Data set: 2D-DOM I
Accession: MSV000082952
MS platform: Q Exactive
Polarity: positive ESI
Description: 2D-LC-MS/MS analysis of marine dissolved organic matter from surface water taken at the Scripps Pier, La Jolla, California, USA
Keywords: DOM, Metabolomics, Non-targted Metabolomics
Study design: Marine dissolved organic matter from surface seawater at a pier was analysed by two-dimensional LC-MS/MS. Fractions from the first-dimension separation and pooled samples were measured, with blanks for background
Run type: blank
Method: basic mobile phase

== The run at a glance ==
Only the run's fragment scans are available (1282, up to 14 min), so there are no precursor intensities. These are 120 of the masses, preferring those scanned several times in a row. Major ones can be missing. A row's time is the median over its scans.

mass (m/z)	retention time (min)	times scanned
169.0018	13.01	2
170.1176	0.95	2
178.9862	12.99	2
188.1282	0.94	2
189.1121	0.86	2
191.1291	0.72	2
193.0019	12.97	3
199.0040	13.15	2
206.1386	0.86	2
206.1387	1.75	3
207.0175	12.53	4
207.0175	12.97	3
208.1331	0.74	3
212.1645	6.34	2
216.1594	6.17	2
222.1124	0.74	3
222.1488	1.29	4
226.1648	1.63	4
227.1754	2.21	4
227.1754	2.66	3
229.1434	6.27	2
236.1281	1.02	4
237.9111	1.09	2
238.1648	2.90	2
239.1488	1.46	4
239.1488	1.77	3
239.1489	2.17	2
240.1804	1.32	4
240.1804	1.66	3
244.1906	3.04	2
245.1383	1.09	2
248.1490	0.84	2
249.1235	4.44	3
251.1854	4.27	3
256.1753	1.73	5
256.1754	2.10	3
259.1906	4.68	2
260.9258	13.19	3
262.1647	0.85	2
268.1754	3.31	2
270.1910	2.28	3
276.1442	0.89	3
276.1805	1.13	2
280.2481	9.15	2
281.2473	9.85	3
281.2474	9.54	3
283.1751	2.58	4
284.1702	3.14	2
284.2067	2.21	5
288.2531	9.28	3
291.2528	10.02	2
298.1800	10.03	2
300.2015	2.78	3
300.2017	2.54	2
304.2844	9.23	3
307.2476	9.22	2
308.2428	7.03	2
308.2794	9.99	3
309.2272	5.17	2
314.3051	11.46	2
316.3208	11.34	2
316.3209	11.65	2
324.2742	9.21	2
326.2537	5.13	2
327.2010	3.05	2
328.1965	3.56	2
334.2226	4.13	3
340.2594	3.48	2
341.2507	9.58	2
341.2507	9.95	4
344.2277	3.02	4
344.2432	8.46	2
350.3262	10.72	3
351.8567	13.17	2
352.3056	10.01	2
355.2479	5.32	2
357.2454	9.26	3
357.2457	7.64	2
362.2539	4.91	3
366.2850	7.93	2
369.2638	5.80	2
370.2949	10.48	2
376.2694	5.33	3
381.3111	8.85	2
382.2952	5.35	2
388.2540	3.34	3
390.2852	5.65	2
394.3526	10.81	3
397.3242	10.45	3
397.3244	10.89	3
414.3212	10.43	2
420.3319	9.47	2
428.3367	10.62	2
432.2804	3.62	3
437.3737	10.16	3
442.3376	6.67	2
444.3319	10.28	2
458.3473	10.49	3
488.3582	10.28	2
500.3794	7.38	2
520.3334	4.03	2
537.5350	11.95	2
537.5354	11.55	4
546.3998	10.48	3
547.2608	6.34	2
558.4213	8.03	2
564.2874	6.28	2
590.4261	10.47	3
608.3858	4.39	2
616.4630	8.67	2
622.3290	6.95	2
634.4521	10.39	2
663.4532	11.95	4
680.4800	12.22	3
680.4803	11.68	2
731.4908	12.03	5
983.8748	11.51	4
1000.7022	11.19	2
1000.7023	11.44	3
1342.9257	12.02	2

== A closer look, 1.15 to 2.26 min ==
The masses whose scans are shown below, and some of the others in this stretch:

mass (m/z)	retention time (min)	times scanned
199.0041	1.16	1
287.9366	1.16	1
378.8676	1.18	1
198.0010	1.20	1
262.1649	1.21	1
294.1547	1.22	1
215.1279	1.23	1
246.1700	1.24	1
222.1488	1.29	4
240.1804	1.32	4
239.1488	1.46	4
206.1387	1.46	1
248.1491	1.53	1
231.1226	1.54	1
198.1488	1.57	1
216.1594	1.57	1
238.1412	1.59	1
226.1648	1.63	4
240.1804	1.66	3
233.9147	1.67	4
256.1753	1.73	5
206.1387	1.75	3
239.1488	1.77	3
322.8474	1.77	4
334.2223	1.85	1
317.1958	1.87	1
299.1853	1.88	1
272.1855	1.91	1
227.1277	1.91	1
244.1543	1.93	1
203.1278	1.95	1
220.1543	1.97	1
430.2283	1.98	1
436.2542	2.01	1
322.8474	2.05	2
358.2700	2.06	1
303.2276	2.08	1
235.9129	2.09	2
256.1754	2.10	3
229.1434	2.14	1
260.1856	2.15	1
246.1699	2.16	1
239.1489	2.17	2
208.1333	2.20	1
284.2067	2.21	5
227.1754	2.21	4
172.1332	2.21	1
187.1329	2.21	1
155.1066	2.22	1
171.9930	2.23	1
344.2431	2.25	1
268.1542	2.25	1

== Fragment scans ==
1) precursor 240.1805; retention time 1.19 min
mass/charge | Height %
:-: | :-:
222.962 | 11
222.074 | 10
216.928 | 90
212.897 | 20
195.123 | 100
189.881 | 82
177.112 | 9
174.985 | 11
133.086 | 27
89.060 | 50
Best ion formula, uncertain: C10H26NO5+. The call may need more than this one scan. Much of the strong signal is not assigned to this ion.

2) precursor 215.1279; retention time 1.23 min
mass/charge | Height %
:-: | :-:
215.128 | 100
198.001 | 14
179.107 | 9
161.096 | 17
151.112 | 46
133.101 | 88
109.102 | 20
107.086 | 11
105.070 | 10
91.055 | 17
Composition C11H19O4+; not identified further. Confidence 1.00.
Peak formulas, by exact mass: 215.128 C11H19O4+ precursor | 179.107 C11H15O2+ | 161.096 C11H13O+ | 151.112 C10H15O+ | 133.101 C10H13+ | 109.102 C8H13+ | 107.086 C8H11+ | 105.070 C8H9+ | 91.055 C7H7+

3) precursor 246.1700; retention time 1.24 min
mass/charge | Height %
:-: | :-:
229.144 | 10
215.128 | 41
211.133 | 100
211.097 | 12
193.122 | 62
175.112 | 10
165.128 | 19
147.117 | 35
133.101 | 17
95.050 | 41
Likely formula C12H20O4 ([M+NH4]+, ion C12H24NO4+). Confidence 0.96.
Peak formulas, by exact mass: 229.144 C12H21O4+ | 215.128 C11H19O4+ | 211.133 C12H19O3+ | 193.122 C12H17O2+ | 175.112 C12H15O+ | 165.128 C11H17O+ | 147.117 C11H15+ | 133.101 C10H13+ | 95.050 C6H7O+

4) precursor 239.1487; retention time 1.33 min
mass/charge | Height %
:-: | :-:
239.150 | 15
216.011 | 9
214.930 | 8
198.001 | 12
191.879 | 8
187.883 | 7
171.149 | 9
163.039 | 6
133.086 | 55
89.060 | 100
[M+H]+ of C10H22O6; best candidate, uncertain: pentaethylene glycol, OCCOCCOCCOCCOCCO. A better scan would help confirm this. Confidence 0.54.
Peak formulas, by exact mass: 239.150 C10H23O6+ precursor | 133.086 C6H13O3+ | 89.060 C4H9O2+
Possible structures for C10H22O6 [M+H]+ (probability): pentaethylene glycol, OCCOCCOCCOCCOCCO: 0.54 | other: 0.46

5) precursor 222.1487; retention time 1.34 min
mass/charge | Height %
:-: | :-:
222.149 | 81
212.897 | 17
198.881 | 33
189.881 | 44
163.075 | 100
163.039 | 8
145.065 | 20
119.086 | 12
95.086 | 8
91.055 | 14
Composition C13H20NO2+; not identified further. Confidence 1.00.
Peak formulas, by exact mass: 222.149 C13H20NO2+ precursor | 163.075 C10H11O2+ | 145.065 C10H9O+ | 119.086 C9H11+ | 95.086 C7H11+ | 91.055 C7H7+

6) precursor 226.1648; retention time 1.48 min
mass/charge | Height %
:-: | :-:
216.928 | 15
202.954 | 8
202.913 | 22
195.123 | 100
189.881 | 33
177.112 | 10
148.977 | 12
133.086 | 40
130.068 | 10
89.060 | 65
Likely formula C9H20O5 ([M+NH4]+, ion C9H24NO5+). Confidence 0.99.
Peak formulas, by exact mass: 195.123 C8H19O5+ | 177.112 C8H17O4+ | 133.086 C6H13O3+ | 89.060 C4H9O2+
Possible structures for C9H20O5 [M+NH4]+ (probability): COCCOCCOCCOCCO: 0.38 | other: 0.62

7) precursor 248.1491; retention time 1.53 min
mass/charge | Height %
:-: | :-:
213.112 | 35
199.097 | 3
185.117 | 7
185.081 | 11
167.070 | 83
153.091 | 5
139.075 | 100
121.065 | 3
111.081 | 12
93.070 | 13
Likely formula C11H18O5 ([M+NH4]+, ion C11H22NO5+). Confidence 0.96. Likely class: Keto acids and derivatives.
Peak formulas, by exact mass: 213.112 C11H17O4+ | 185.117 C10H17O3+ | 185.081 C9H13O4+ | 167.070 C9H11O3+ | 153.091 C9H13O2+ | 139.075 C8H11O2+ | 111.081 C7H11O+ | 93.070 C7H9+

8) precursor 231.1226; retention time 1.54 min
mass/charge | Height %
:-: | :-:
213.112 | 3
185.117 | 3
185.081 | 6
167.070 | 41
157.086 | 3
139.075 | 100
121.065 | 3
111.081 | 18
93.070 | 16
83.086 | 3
Appears at about the same time as scan 7, and the two masses fit one molecule, C11H18O5, as [M+NH4]+ there and [M+H]+ here. The ion is then C11H19O5+.
Peak formulas, by exact mass: 185.081 C9H13O4+ | 167.070 C9H11O3+ | 139.075 C8H11O2+ | 111.081 C7H11O+ | 93.070 C7H9+

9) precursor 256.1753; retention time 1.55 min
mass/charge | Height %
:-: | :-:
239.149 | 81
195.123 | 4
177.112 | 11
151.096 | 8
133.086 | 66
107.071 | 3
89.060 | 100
pentaethylene glycol, OCCOCCOCCOCCOCCO; C10H22O6, [M+NH4]+. No standard was run. Confidence 0.91.
Peak formulas, by exact mass: 239.149 C10H23O6+ | 195.123 C8H19O5+ | 177.112 C8H17O4+ | 151.096 C6H15O4+ | 133.086 C6H13O3+ | 89.060 C4H9O2+
Possible structures for C10H22O6 [M+NH4]+ (probability): pentaethylene glycol, OCCOCCOCCOCCOCCO: 0.91 | other: 0.09

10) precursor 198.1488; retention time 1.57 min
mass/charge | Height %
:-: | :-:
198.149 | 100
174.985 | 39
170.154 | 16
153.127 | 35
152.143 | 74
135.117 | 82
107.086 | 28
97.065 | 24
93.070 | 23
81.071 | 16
Composition C11H20NO2+; not identified further. Confidence 1.00.
Peak formulas, by exact mass: 198.149 C11H20NO2+ precursor | 170.154 C10H20NO+ | 153.127 C10H17O+ | 152.143 C10H18N+ | 135.117 C10H15+ | 107.086 C8H11+ | 97.065 C6H9O+ | 93.070 C7H9+ | 81.071 C6H9+

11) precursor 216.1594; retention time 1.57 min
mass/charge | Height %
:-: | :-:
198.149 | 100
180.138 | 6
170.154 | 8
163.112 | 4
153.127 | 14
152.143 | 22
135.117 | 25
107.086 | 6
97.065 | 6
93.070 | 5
Likely formula C11H21NO3 ([M+H]+, ion C11H22NO3+). Confidence 1.00.
Peak formulas, by exact mass: 198.149 C11H20NO2+ | 180.138 C11H18NO+ | 170.154 C10H20NO+ | 163.112 C11H15O+ | 153.127 C10H17O+ | 152.143 C10H18N+ | 135.117 C10H15+ | 107.086 C8H11+ | 97.065 C6H9O+ | 93.070 C7H9+
Possible structures for C11H21NO3 [M+H]+ (probability): 11-amino-11-oxoundecanoic acid, NC(=O)CCCCCCCCCC(=O)O (in silico): 0.19 | 11-amino-2-oxoundecanoic acid, NCCCCCCCCCC(=O)C(=O)O: 0.03 | other: 0.78

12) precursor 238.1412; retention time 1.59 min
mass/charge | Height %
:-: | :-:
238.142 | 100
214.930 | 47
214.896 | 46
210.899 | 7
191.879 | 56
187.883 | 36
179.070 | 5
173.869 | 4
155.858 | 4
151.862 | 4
Comes out with scan 11, and the two masses fit one molecule, C11H21NO3, as [M+H]+ there and [M+Na]+ here. That would make the ion C11H21NNaO3+.

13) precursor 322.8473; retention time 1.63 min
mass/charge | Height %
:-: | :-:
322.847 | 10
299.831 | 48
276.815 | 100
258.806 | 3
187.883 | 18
Likely inorganic or metal-containing ion. Confidence 0.80.

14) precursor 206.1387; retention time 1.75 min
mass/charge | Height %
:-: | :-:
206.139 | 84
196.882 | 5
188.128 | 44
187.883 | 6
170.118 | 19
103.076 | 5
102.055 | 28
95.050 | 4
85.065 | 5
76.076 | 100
[M+H]+ of Dexpanthenol (C9H19NO4); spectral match. CC(C)(CO)C(O)C(=O)NCCCO.
Peak formulas, by exact mass: 206.139 C9H20NO4+ precursor | 188.128 C9H18NO3+ | 170.118 C9H16NO2+ | 103.076 C5H11O2+ | 102.055 C4H8NO2+ | 95.050 C6H7O+ | 85.065 C5H9O+ | 76.076 C3H10NO+

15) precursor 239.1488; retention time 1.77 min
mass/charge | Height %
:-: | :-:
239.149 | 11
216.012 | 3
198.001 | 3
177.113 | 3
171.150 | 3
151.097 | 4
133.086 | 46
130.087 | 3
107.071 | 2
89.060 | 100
This mass peaks at the same time as that of scan 9, and the two masses fit one molecule, C10H22O6, as [M+NH4]+ there and [M+H]+ here. Likely pentaethylene glycol, OCCOCCOCCOCCOCCO (C10H22O6, [M+H]+). Confidence 0.89.
Peak formulas, by exact mass: 239.149 C10H23O6+ precursor | 151.097 C6H15O4+ | 133.086 C6H13O3+ | 89.060 C4H9O2+
Possible structures for C10H22O6 [M+H]+ (probability): pentaethylene glycol, OCCOCCOCCOCCOCCO: 0.89 | other: 0.11

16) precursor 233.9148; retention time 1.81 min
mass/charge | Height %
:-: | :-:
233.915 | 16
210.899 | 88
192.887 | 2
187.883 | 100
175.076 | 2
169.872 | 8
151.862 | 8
Likely inorganic or metal-containing ion. Confidence 0.80.

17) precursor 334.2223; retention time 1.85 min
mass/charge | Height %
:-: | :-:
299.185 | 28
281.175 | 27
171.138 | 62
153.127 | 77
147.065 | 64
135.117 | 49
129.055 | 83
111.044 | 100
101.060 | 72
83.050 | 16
Likely formula C16H28O6 ([M+NH4]+, ion C16H32NO6+). Confidence 0.99.
Peak formulas, by exact mass: 299.185 C16H27O5+ | 281.175 C16H25O4+ | 171.138 C10H19O2+ | 153.127 C10H17O+ | 147.065 C6H11O4+ | 135.117 C10H15+ | 129.055 C6H9O3+ | 111.044 C6H7O2+ | 101.060 C5H9O2+ | 83.050 C5H7O+
Possible structures for C16H28O6 [M+NH4]+ (probability): O=C(O)CCCCCCCCCOC(=O)CCCCC(=O)O (in silico): 0.17 | other: 0.83

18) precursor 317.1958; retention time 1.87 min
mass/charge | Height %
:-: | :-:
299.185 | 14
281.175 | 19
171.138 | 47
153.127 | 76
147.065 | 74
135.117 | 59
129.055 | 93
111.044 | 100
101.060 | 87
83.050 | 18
Appears at about the same time as scan 17, and the two masses fit one molecule, C16H28O6, as [M+NH4]+ there and [M+H]+ here. So this ion is probably C16H29O6+.
Peak formulas, by exact mass: 299.185 C16H27O5+ | 281.175 C16H25O4+ | 153.127 C10H17O+ | 147.065 C6H11O4+ | 135.117 C10H15+ | 129.055 C6H9O3+ | 101.060 C5H9O2+ | 83.050 C5H7O+

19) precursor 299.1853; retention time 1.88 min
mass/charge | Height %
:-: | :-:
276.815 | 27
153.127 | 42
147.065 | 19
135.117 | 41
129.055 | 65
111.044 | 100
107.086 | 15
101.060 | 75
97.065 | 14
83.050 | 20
Appears at about the same time as scan 17, and the two masses fit one molecule, C16H28O6, as [M+NH4]+ there and [M+H-H2O]+ here. So this ion is probably C16H27O5+.
Peak formulas, by exact mass: 153.127 C10H17O+ | 147.065 C6H11O4+ | 135.117 C10H15+ | 129.055 C6H9O3+ | 111.044 C6H7O2+ | 107.086 C8H11+ | 101.060 C5H9O2+ | 97.065 C6H9O+ | 83.050 C5H7O+

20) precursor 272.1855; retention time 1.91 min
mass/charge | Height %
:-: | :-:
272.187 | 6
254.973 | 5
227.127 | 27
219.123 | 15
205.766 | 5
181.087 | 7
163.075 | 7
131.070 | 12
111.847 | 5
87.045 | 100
Tentative formulas, best first: C14H26NO4+ 0.43. Small ions: 131.070 C6H11O3+, 87.045 C4H7O2+.

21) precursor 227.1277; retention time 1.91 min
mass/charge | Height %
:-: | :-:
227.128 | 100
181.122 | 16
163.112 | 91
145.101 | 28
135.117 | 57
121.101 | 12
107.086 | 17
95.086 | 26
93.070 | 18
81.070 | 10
Composition C12H19O4+; not identified further. Confidence 1.00.
Peak formulas, by exact mass: 227.128 C12H19O4+ precursor | 181.122 C11H17O2+ | 163.112 C11H15O+ | 145.101 C11H13+ | 135.117 C10H15+ | 121.101 C9H13+ | 107.086 C8H11+ | 95.086 C7H11+ | 93.070 C7H9+ | 81.070 C6H9+

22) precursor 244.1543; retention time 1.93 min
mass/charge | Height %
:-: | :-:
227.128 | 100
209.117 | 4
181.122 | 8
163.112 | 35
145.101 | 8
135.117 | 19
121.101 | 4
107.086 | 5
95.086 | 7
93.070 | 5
Composition C12H22NO4+; not identified further. Confidence 1.00.
Peak formulas, by exact mass: 227.128 C12H19O4+ | 181.122 C11H17O2+ | 163.112 C11H15O+ | 145.101 C11H13+ | 135.117 C10H15+ | 107.086 C8H11+ | 95.086 C7H11+ | 93.070 C7H9+

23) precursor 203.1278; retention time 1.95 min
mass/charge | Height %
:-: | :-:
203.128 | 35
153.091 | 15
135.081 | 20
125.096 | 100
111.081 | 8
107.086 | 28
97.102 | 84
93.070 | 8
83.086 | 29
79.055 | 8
Composition C10H19O4+; not identified further. Confidence 1.00.
Peak formulas, by exact mass: 203.128 C10H19O4+ precursor | 153.091 C9H13O2+ | 135.081 C9H11O+ | 125.096 C8H13O+ | 111.081 C7H11O+ | 107.086 C8H11+ | 97.102 C7H13+ | 93.070 C7H9+ | 83.086 C6H11+ | 79.055 C6H7+

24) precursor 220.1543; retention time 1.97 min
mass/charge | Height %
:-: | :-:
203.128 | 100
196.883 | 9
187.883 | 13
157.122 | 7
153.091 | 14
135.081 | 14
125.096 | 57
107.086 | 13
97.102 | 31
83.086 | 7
Likely formula C10H18O4 ([M+NH4]+, ion C10H22NO4+). Confidence 0.97.
Peak formulas, by exact mass: 203.128 C10H19O4+ | 157.122 C9H17O2+ | 153.091 C9H13O2+ | 135.081 C9H11O+ | 125.096 C8H13O+ | 107.086 C8H11+ | 97.102 C7H13+ | 83.086 C6H11+
Possible structures for C10H18O4 [M+NH4]+ (probability): COC(=O)CCCCCCCC(=O)O: 0.23 | Sebacic acid, O=C(O)CCCCCCCCC(=O)O: 0.21 | other: 0.56

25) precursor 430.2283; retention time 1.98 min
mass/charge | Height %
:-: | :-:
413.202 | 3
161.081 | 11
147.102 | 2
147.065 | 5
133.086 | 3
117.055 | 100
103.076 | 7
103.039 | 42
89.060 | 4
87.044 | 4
Likely COC(=O)COCCOCCOCCOCCOCCOCCOCC(=O)O (C17H32O11, [M+NH4]+). Confidence 0.74.
Peak formulas, by exact mass: 161.081 C7H13O4+ | 147.065 C6H11O4+ | 117.055 C5H9O3+ | 103.076 C5H11O2+ | 103.039 C4H7O3+ | 89.060 C4H9O2+
Possible structures for C17H32O11 [M+NH4]+ (probability): COC(=O)COCCOCCOCCOCCOCCOCCOCC(=O)O: 0.74 | other: 0.26

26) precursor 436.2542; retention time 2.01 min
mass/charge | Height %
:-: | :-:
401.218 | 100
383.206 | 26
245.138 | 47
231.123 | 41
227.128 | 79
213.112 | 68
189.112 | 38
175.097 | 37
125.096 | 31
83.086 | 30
Best ion formula, uncertain: C20H38NO9+.
Peak formulas, by exact mass: 401.218 C20H33O8+ | 383.206 C20H31O7+ | 245.138 C12H21O5+ | 231.123 C11H19O5+ | 227.128 C12H19O4+ | 213.112 C11H17O4+ | 189.112 C9H17O4+ | 175.097 C8H15O4+ | 125.096 C8H13O+ | 83.086 C6H11+

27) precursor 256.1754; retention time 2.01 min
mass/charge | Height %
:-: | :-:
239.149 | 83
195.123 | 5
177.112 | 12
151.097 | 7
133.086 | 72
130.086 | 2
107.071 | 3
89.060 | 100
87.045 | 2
pentaethylene glycol, OCCOCCOCCOCCOCCO; C10H22O6, [M+NH4]+. No standard was run. Confidence 0.91. Likely class: Organooxygen compounds.
Peak formulas, by exact mass: 239.149 C10H23O6+ | 195.123 C8H19O5+ | 177.112 C8H17O4+ | 151.097 C6H15O4+ | 133.086 C6H13O3+ | 89.060 C4H9O2+
Possible structures for C10H22O6 [M+NH4]+ (probability): pentaethylene glycol, OCCOCCOCCOCCOCCO: 0.91 | other: 0.09

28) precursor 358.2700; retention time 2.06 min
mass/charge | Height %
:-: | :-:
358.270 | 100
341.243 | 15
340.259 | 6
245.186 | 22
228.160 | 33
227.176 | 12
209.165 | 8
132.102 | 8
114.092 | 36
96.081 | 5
Likely 6-[6-(6-aminohexanoylamino)hexanoylamino]hexanoic acid, NCCCCCC(=O)NCCCCCC(=O)NCCCCCC(=O)O (C18H35N3O4, [M+H]+). Confidence 0.71.
Peak formulas, by exact mass: 358.270 C18H36N3O4+ precursor | 245.186 C12H25N2O3+ | 228.160 C12H22NO3+ | 227.176 C12H23N2O2+ | 209.165 C12H21N2O+ | 132.102 C6H14NO2+ | 114.092 C6H12NO+ | 96.081 C6H10N+
Possible structures for C18H35N3O4 [M+H]+ (probability): 6-[6-(6-aminohexanoylamino)hexanoylamino]hexanoic acid, NCCCCCC(=O)NCCCCCC(=O)NCCCCCC(=O)O: 0.71 | other: 0.29

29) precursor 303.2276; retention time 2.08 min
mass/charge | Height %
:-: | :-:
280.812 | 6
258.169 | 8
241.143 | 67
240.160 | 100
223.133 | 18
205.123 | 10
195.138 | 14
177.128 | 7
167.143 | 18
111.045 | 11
Small ions: 167.143 C11H19O+.

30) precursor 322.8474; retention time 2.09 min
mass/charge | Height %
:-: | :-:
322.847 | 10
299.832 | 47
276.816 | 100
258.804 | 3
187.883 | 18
Likely inorganic or metal-containing ion. Confidence 0.80.

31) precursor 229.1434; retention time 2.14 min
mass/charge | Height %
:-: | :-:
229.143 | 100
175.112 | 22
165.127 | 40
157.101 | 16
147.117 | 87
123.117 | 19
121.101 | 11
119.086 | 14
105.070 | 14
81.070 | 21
[M+H]+ of C12H20O4. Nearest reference: FA 12:2;O2; the fit is partial. Only the carbons, unsaturation and extra oxygens of the chain are known.
Peak formulas, by exact mass: 229.143 C12H21O4+ precursor | 175.112 C12H15O+ | 165.127 C11H17O+ | 157.101 C12H13+ | 147.117 C11H15+ | 123.117 C9H15+ | 121.101 C9H13+ | 119.086 C9H11+ | 105.070 C8H9+ | 81.070 C6H9+

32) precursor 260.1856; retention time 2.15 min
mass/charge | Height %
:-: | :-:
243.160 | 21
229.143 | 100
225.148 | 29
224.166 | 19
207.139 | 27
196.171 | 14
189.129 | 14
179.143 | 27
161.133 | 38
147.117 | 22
Composition C13H26NO4+; not identified further. Confidence 0.99.
Peak formulas, by exact mass: 243.160 C13H23O4+ | 229.143 C12H21O4+ | 224.166 C13H22NO2+ | 207.139 C13H19O2+ | 196.171 C12H22NO+ | 189.129 C13H17O+ | 179.143 C12H19O+ | 161.133 C12H17+ | 147.117 C11H15+

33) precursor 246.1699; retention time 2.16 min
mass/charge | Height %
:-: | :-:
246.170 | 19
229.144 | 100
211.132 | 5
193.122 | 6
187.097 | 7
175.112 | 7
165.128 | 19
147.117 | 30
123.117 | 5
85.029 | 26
Comes out with scan 31, and together they fit one molecule, C12H20O4, as [M+H]+ there and [M+NH4]+ here. That would make the ion C12H24NO4+.
Peak formulas, by exact mass: 246.170 C12H24NO4+ precursor | 229.144 C12H21O4+ | 193.122 C12H17O2+ | 187.097 C9H15O4+ | 175.112 C12H15O+ | 165.128 C11H17O+ | 147.117 C11H15+ | 123.117 C9H15+ | 85.029 C4H5O2+

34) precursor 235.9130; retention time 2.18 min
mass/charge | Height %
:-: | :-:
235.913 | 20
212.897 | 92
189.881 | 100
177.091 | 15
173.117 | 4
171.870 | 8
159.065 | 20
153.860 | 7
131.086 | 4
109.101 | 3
Likely inorganic or metal-containing ion. Confidence 0.80.

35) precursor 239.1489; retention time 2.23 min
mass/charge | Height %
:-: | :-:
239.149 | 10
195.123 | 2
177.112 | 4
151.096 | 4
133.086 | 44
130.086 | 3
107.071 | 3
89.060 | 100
This mass peaks at the same time as that of scan 27, and together they fit one molecule, C10H22O6, as [M+NH4]+ there and [M+H]+ here. The ion is then C10H23O6+.
Peak formulas, by exact mass: 239.149 C10H23O6+ precursor | 177.112 C8H17O4+ | 133.086 C6H13O3+ | 89.060 C4H9O2+

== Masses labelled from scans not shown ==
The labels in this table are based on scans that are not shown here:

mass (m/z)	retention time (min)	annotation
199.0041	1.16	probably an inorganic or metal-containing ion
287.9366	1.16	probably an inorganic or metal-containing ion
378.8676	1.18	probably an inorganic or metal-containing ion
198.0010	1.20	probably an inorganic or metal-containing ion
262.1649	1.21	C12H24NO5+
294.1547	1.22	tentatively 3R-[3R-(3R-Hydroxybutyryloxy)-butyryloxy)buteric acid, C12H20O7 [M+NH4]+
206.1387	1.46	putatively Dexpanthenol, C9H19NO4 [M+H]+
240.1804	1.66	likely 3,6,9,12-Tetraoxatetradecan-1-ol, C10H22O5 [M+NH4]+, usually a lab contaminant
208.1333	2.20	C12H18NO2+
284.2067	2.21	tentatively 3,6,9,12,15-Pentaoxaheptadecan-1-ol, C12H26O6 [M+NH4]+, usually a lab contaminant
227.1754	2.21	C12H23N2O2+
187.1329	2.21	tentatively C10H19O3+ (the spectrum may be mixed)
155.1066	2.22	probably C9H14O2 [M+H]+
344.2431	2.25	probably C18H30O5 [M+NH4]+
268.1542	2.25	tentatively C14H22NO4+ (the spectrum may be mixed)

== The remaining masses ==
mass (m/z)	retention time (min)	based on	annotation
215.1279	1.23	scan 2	C11H19O4+
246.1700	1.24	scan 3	probably C12H20O4 [M+NH4]+
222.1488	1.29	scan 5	C13H20NO2+
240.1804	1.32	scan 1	tentatively C10H26NO5+ (the spectrum may be mixed)
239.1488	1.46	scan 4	tentatively pentaethylene glycol, C10H22O6 [M+H]+, usually a lab contaminant
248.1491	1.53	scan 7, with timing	probably [M+NH4]+ of the molecule that gives 231.1226 (C11H18O5)
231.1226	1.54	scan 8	probably C11H18O5 [M+H]+
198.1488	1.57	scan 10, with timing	probably [M+H-H2O]+ of the molecule that gives 216.1594 (C11H21NO3)
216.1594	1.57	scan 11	probably C11H21NO3 [M+H]+
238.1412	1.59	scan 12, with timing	probably [M+Na]+ of the molecule that gives 216.1594 (C11H21NO3)
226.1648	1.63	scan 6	probably C9H20O5 [M+NH4]+
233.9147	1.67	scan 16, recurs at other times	probably an inorganic or metal-containing ion (perhaps background, or a peak's tail)
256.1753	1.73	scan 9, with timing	probably [M+NH4]+ of the molecule that gives 239.1488 (likely pentaethylene glycol), usually a lab contaminant
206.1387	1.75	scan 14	putatively Dexpanthenol, C9H19NO4 [M+H]+
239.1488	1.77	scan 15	likely pentaethylene glycol, C10H22O6 [M+H]+, usually a lab contaminant
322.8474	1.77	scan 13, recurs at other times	probably an inorganic or metal-containing ion (perhaps background, or a peak's tail)
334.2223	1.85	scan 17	probably C16H28O6 [M+NH4]+
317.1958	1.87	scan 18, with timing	probably [M+H]+ of the molecule that gives 334.2223 (C16H28O6)
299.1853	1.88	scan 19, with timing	probably [M+H-H2O]+ of the molecule that gives 334.2223 (C16H28O6)
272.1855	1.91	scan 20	unassigned
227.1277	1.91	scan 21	C12H19O4+
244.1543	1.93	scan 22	C12H22NO4+
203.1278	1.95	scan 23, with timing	probably [M+H]+ of the molecule that gives 220.1543 (C10H18O4)
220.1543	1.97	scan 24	probably C10H18O4 [M+NH4]+
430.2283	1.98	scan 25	likely COC(=O)COCCOCCOCCOCCOCCOCCOCC(=O)O, C17H32O11 [M+NH4]+, usually a lab contaminant
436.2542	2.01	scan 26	tentatively C20H38NO9+
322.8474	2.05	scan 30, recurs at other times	probably an inorganic or metal-containing ion (perhaps background, or a peak's tail)
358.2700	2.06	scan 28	likely 6-[6-(6-aminohexanoylamino)hexanoylamino]hexanoic acid, C18H35N3O4 [M+H]+, usually a lab contaminant
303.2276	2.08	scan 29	unassigned
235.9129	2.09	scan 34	probably an inorganic or metal-containing ion
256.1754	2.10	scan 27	pentaethylene glycol, C10H22O6 [M+NH4]+, usually a lab contaminant
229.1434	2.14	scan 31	tentatively FA 12:2;O2 or an isomer, C12H20O4 [M+H]+
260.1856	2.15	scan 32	C13H26NO4+
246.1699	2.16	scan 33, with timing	probably [M+NH4]+ of the molecule that gives 229.1434 (tentatively FA 12:2;O2 or an isomer)
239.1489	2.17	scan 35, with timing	probably [M+H]+ of the molecule that gives 256.1754 (pentaethylene glycol), usually a lab contaminant
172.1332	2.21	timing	probably [M+NH4]+ of the molecule that gives 155.1066 (C9H14O2)
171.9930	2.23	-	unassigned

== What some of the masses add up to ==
- At 1.54 min, 2 masses probably come from one molecule, C11H18O5: 231.1226 [M+H]+ and 248.1491 [M+NH4]+.
- At 1.57 min, 3 masses probably come from one molecule, C11H21NO3: 216.1594 [M+H]+, 238.1412 [M+Na]+ and 198.1488 [M+H-H2O]+.
- At 1.77 min, 2 masses probably come from one molecule, likely pentaethylene glycol (C10H22O6), usually a lab contaminant: 239.1488 [M+H]+ and 256.1753 [M+NH4]+.
- At 1.85 min, 3 masses probably come from one molecule, C16H28O6: 334.2223 [M+NH4]+, 317.1958 [M+H]+ and 299.1853 [M+H-H2O]+.
- At 1.97 min, 2 masses probably come from one molecule, C10H18O4: 220.1543 [M+NH4]+ and 203.1278 [M+H]+.
- At 2.10 min, 2 masses probably come from one molecule, pentaethylene glycol (C10H22O6), usually a lab contaminant: 256.1754 [M+NH4]+ and 239.1489 [M+H]+.
- At 2.14 min, 2 masses probably come from one molecule, tentatively FA 12:2;O2 or an isomer (C12H20O4): 229.1434 [M+H]+ and 246.1699 [M+NH4]+.
- At 2.22 min, 2 masses probably come from one molecule, C9H14O2: 155.1066 [M+H]+ and 172.1332 [M+NH4]+.